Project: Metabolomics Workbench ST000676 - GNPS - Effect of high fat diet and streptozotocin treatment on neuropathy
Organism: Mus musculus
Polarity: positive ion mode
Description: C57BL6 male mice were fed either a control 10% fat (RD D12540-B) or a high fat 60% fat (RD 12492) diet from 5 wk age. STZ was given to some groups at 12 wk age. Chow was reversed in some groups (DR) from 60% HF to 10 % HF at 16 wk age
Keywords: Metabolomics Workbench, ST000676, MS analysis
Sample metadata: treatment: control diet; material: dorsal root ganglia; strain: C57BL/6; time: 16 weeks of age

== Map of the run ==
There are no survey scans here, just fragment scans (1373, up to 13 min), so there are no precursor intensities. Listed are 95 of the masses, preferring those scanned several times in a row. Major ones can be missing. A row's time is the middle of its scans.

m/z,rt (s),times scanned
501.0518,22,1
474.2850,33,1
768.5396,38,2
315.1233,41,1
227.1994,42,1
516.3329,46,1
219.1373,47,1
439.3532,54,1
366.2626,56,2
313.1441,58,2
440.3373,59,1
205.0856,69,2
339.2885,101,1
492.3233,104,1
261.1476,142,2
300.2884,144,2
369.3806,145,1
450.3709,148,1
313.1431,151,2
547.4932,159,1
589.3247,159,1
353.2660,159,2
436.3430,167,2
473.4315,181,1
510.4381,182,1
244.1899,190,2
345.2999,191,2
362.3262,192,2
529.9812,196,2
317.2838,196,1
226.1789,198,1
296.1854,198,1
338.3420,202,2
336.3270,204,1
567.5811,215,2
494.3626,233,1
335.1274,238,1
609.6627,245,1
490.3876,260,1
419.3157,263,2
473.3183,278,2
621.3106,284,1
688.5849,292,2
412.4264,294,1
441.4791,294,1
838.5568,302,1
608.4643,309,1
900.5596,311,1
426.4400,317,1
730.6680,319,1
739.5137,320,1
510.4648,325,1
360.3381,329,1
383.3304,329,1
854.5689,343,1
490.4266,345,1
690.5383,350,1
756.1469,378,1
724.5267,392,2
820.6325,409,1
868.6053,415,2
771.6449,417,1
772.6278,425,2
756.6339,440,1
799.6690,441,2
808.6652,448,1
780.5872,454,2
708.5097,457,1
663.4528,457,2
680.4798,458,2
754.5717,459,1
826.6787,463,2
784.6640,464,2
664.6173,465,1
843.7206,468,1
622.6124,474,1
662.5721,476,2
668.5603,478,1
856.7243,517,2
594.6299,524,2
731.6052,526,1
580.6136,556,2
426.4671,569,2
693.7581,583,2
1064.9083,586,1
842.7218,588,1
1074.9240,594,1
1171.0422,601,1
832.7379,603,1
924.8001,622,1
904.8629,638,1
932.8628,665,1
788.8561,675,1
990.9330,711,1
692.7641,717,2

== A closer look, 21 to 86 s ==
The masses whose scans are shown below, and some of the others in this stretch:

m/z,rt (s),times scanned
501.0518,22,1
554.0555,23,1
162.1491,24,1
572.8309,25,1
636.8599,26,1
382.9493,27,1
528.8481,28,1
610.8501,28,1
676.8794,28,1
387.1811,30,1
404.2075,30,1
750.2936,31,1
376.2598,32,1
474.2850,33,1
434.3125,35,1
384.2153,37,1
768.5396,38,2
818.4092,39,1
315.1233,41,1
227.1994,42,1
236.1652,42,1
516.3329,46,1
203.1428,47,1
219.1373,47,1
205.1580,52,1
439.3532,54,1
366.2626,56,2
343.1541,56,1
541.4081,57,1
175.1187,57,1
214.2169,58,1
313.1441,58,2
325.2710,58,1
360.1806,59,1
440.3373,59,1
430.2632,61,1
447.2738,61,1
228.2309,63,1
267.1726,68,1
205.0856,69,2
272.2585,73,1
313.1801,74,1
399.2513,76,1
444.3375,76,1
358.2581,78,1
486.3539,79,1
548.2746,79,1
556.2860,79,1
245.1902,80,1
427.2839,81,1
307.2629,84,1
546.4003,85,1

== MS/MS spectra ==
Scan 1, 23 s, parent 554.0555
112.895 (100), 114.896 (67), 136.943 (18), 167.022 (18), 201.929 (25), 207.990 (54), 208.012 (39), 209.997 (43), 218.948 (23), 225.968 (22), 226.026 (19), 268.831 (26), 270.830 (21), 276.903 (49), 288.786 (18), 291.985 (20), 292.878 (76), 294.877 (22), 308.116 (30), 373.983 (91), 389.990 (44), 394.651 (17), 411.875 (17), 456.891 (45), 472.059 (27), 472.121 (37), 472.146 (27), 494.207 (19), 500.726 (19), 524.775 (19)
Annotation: Likely inorganic or metal-containing ion. (p = 0.65)

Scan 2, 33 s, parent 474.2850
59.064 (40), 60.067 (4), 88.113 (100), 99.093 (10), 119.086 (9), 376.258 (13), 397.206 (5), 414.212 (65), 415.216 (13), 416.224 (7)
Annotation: Low-mass fragments fit 119.086 C9H11+, 88.113 C5H14N+. No confident formula. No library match.

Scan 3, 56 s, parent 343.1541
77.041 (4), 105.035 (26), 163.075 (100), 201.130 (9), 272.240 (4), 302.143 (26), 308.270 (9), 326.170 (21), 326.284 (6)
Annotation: Likely Di(propylene glycol) dibenzoate, CC(COCC(C)OC(=O)c1ccccc1)OC(=O)c1ccccc1 or a close isomer (C20H22O5, [M+H]+). A better scan would help confirm this. (p = 0.71).
Fragment ions: 163.075: C10H11O2+
Candidates for C20H22O5 [M+H]+, with the chance of each: Di(propylene glycol) dibenzoate, CC(COCC(C)OC(=O)c1ccccc1)OC(=O)c1ccccc1 38% | 2-(2-benzoyloxypropoxy)propyl benzoate, CC(COC(=O)c1ccccc1)OCC(C)OC(=O)c1ccccc1 5% | 3-(3-benzoyloxypropoxy)propyl benzoate, O=C(OCCCOCCCOC(=O)c1ccccc1)c1ccccc1 4% | 3-(2-benzoyloxypropoxy)propyl benzoate, CC(COCCCOC(=O)c1ccccc1)OC(=O)c1ccccc1 3% | something else 50%

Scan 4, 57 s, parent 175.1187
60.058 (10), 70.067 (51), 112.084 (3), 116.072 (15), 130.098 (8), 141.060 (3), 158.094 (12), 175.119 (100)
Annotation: The ion is C6H15N4O2+. A better scan would help confirm this.

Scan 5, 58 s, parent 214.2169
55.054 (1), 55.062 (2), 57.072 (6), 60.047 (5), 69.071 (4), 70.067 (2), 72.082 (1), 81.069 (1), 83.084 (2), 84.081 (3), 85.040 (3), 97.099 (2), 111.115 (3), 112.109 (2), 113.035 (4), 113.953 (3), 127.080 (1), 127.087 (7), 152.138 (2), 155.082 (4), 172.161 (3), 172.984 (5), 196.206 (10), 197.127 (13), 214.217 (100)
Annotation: Losses from the precursor: H2O to 196.206. Low-mass fragments fit 84.081 C5H10N+, 55.054 C4H7+. No confident formula. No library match.

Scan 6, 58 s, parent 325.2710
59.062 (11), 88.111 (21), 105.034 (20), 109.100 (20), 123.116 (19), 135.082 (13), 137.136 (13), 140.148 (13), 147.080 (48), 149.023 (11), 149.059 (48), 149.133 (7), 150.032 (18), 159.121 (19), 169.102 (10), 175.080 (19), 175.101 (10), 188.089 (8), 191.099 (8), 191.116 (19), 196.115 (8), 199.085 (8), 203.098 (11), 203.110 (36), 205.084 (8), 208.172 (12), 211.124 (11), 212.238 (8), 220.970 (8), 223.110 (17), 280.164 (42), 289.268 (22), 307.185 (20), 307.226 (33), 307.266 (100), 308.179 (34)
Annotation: Low-mass fragments fit 123.116 C9H15+. No confident formula. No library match.

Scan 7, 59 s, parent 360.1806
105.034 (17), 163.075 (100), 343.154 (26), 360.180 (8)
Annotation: Appears at about the same time as scan 3, and together they fit one molecule, C20H22O5, as [M+H]+ there and [M+NH4]+ here. [M+NH4]+ of C20H22O5; a weak lead is Di(propylene glycol) dibenzoate, CC(COCC(C)OC(=O)c1ccccc1)OC(=O)c1ccccc1 or something close to it. (p = 0.58).
Fragment ions: 360.180: precursor | 343.154: C20H23O5+ | 163.075: C10H11O2+ | 105.034: C7H5O+
Candidates for C20H22O5 [M+NH4]+, with the chance of each: Di(propylene glycol) dibenzoate, CC(COCC(C)OC(=O)c1ccccc1)OC(=O)c1ccccc1 40% | 3-(3-benzoyloxypropoxy)propyl benzoate, O=C(OCCCOCCCOC(=O)c1ccccc1)c1ccccc1 8% | 2-(2-benzoyloxypropoxy)propyl benzoate, CC(COC(=O)c1ccccc1)OCC(C)OC(=O)c1ccccc1 4% | 2-(1-benzoyloxypropan-2-yloxy)propyl benzoate, CC(COC(=O)c1ccccc1)OC(C)COC(=O)c1ccccc1 3% | something else 45%

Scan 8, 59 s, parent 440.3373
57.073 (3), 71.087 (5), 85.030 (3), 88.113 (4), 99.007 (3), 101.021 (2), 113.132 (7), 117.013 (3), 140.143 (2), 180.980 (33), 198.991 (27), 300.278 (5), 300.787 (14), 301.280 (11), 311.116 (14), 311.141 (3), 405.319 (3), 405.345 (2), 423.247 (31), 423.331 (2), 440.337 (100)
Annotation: Low-mass fragments fit 140.143 C9H18N+, 113.132 C8H17+, 99.007 C4H3O3+, 88.113 C5H14N+. No confident formula. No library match.

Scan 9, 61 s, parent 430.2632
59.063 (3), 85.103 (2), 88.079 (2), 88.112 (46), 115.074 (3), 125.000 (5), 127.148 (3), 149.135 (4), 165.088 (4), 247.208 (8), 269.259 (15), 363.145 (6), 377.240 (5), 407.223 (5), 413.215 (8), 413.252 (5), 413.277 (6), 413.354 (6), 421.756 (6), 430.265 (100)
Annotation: Low-mass fragments fit 127.148 C9H19+, 88.112 C5H14N+. No confident formula. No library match.

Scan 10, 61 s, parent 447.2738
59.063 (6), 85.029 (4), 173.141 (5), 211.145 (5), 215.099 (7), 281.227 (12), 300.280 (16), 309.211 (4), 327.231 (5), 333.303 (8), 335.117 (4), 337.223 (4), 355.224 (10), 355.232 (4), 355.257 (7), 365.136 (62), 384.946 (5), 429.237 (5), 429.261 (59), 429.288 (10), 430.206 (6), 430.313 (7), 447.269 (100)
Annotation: Ion formula probably C26H39O6+. This ion alone may not settle the call.

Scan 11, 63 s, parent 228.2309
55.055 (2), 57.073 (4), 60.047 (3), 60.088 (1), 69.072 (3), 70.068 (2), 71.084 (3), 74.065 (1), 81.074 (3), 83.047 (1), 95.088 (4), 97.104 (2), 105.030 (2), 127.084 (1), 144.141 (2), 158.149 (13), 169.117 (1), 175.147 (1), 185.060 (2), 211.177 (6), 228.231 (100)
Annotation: Ion formula probably C14H30NO+. This spectrum alone may not be enough to confirm it.

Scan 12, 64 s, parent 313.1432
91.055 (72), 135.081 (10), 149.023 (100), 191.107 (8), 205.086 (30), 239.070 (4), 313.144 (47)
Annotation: Likely Benzyl butyl phthalate, CCCCOC(=O)c1ccccc1C(=O)OCc1ccccc1 or a close isomer (C19H20O4, [M+H]+). (p = 0.72).
Fragment ions: 313.144: precursor | 239.070: C15H11O3+ | 205.086: C12H13O3+ | 191.107: C12H15O2+ | 149.023: C8H5O3+ | 135.081: C9H11O+

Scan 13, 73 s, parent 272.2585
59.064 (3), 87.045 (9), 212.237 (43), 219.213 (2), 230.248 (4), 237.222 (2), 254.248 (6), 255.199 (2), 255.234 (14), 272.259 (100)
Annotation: The ion is C16H34NO2+. A better scan would help confirm this. (p = 0.97).
Fragment ions: 272.259: precursor | 254.248: C16H32NO+ | 237.222: C16H29O+ | 230.248: C14H32NO+ | 212.237: C14H30N+ | 87.045: C4H7O2+

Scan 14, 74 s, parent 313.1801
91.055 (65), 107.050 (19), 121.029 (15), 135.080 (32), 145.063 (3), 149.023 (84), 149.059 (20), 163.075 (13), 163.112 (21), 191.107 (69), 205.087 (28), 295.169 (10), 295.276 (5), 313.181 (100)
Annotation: Likely formula C20H24O3 ([M+H]+, ion C20H25O3+). (p = 0.86).
Fragment ions: 313.181: precursor | 295.169: C20H23O2+ | 205.087: C12H13O3+ | 191.107: C12H15O2+ | 163.112: C11H15O+ | 163.075: C10H11O2+ | 149.059: C9H9O2+ | 149.023: C8H5O3+ | 135.080: C9H11O+ | 121.029: C7H5O2+ | 107.050: C7H7O+ | 91.055: C7H7+

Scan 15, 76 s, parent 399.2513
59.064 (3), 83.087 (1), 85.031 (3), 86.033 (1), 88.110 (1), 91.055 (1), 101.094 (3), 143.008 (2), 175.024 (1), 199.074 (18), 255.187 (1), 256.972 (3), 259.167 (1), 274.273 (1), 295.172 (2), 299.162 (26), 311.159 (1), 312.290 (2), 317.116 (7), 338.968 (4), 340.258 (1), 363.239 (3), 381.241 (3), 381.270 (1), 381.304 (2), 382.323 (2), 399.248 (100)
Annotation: Losses from the precursor: H2O to 381.241. Ranked ion formulas (unconfirmed): C18H40O7P+ 0.56. Top candidate: [M+H]+ of C18H39O7P. If C18H40O7P+: assigned ions: 381.241 C18H38O6P+, 299.162 C12H28O6P+, 199.074 C6H16O5P+. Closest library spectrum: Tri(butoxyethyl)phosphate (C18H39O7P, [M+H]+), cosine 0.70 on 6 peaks; too weak to name it.

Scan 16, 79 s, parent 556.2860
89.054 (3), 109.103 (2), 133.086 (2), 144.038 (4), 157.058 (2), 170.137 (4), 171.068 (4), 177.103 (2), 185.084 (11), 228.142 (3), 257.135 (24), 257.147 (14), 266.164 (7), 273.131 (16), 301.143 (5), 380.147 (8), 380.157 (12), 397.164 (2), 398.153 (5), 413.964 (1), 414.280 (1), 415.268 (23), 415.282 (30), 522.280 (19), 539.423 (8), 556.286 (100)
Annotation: Losses from the precursor: C2H8NO4P to 415.268. Low-mass fragments fit 133.086 C6H13O3+. No confident formula. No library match.

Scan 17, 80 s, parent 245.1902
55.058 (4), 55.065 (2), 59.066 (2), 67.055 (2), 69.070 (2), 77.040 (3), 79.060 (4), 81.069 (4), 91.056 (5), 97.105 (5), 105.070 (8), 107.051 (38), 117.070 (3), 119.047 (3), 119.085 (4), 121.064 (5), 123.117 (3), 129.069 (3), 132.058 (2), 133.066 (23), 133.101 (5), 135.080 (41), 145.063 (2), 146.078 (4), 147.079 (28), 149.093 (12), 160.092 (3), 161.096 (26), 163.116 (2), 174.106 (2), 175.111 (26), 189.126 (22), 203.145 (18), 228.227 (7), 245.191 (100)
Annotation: Ion formula probably C17H25O+. This spectrum alone may not be enough to confirm it.

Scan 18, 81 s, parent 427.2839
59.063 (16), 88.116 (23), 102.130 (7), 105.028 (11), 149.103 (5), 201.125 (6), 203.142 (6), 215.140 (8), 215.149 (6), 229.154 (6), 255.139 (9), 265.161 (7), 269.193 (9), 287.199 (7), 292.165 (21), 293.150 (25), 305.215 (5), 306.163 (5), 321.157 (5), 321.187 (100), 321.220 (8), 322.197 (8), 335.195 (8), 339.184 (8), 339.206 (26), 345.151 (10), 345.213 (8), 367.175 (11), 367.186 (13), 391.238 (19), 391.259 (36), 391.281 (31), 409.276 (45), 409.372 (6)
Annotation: Ion formula probably C27H39O4+.

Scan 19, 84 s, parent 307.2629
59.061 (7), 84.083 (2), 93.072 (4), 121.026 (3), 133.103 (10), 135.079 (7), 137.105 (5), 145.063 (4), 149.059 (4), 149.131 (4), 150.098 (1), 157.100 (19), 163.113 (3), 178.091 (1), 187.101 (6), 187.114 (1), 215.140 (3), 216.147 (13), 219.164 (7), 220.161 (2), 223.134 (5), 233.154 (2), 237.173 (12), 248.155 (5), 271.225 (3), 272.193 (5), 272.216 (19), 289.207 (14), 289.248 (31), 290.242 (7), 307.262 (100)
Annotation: Ion formula probably C20H35O2+.

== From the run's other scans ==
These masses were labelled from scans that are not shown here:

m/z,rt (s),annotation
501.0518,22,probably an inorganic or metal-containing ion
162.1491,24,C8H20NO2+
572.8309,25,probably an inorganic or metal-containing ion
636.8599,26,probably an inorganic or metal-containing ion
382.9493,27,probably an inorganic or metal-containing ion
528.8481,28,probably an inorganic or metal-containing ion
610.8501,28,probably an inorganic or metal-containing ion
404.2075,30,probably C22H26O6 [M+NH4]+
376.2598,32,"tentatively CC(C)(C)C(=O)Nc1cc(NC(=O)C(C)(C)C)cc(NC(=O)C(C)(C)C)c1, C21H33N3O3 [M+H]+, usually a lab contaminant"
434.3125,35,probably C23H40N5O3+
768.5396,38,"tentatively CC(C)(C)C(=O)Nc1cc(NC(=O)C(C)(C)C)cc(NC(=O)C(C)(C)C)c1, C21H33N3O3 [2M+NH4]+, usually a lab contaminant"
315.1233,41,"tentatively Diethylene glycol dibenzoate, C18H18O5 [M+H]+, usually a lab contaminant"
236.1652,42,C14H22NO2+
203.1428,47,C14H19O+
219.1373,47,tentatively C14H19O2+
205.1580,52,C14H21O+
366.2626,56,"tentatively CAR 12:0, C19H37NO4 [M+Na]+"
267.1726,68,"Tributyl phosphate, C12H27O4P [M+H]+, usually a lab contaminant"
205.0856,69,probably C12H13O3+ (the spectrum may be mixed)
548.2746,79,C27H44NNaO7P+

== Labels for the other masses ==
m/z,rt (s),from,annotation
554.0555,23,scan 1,probably an inorganic or metal-containing ion
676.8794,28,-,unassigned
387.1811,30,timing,probably [M+H]+ of the molecule that gives 404.2075 (C22H26O6)
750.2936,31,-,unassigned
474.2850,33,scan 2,unassigned
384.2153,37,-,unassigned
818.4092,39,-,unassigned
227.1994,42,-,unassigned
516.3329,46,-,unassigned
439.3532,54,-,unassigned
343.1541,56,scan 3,"likely Di(propylene glycol) dibenzoate or an isomer, C20H22O5 [M+H]+, usually a lab contaminant"
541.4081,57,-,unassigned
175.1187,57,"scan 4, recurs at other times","probably C6H15N4O2+ (perhaps background, or a peak's tail)"
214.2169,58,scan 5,unassigned
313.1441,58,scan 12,"likely Benzyl butyl phthalate or an isomer, C19H20O4 [M+H]+, usually a lab contaminant"
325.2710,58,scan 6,unassigned
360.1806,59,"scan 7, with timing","probably [M+NH4]+ of the molecule that gives 343.1541 (likely Di(propylene glycol) dibenzoate or an isomer), usually a lab contaminant"
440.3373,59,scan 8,unassigned
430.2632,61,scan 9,unassigned
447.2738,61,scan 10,tentatively C26H39O6+
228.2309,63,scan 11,tentatively C14H30NO+
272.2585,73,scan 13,probably C16H34NO2+
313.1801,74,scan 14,probably C20H24O3 [M+H]+
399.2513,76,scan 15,unassigned
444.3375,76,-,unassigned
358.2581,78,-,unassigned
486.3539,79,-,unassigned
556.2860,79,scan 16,unassigned
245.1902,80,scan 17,tentatively C17H25O+
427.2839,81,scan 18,tentatively C27H39O4+
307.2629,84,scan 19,tentatively C20H35O2+
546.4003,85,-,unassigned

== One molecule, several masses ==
- At 30 s, 2 masses probably come from one molecule, C22H26O6: 404.2075 [M+NH4]+ and 387.1811 [M+H]+.
- At 56 s, 2 masses probably come from one molecule, likely Di(propylene glycol) dibenzoate or an isomer (C20H22O5), usually a lab contaminant: 343.1541 [M+H]+ and 360.1806 [M+NH4]+.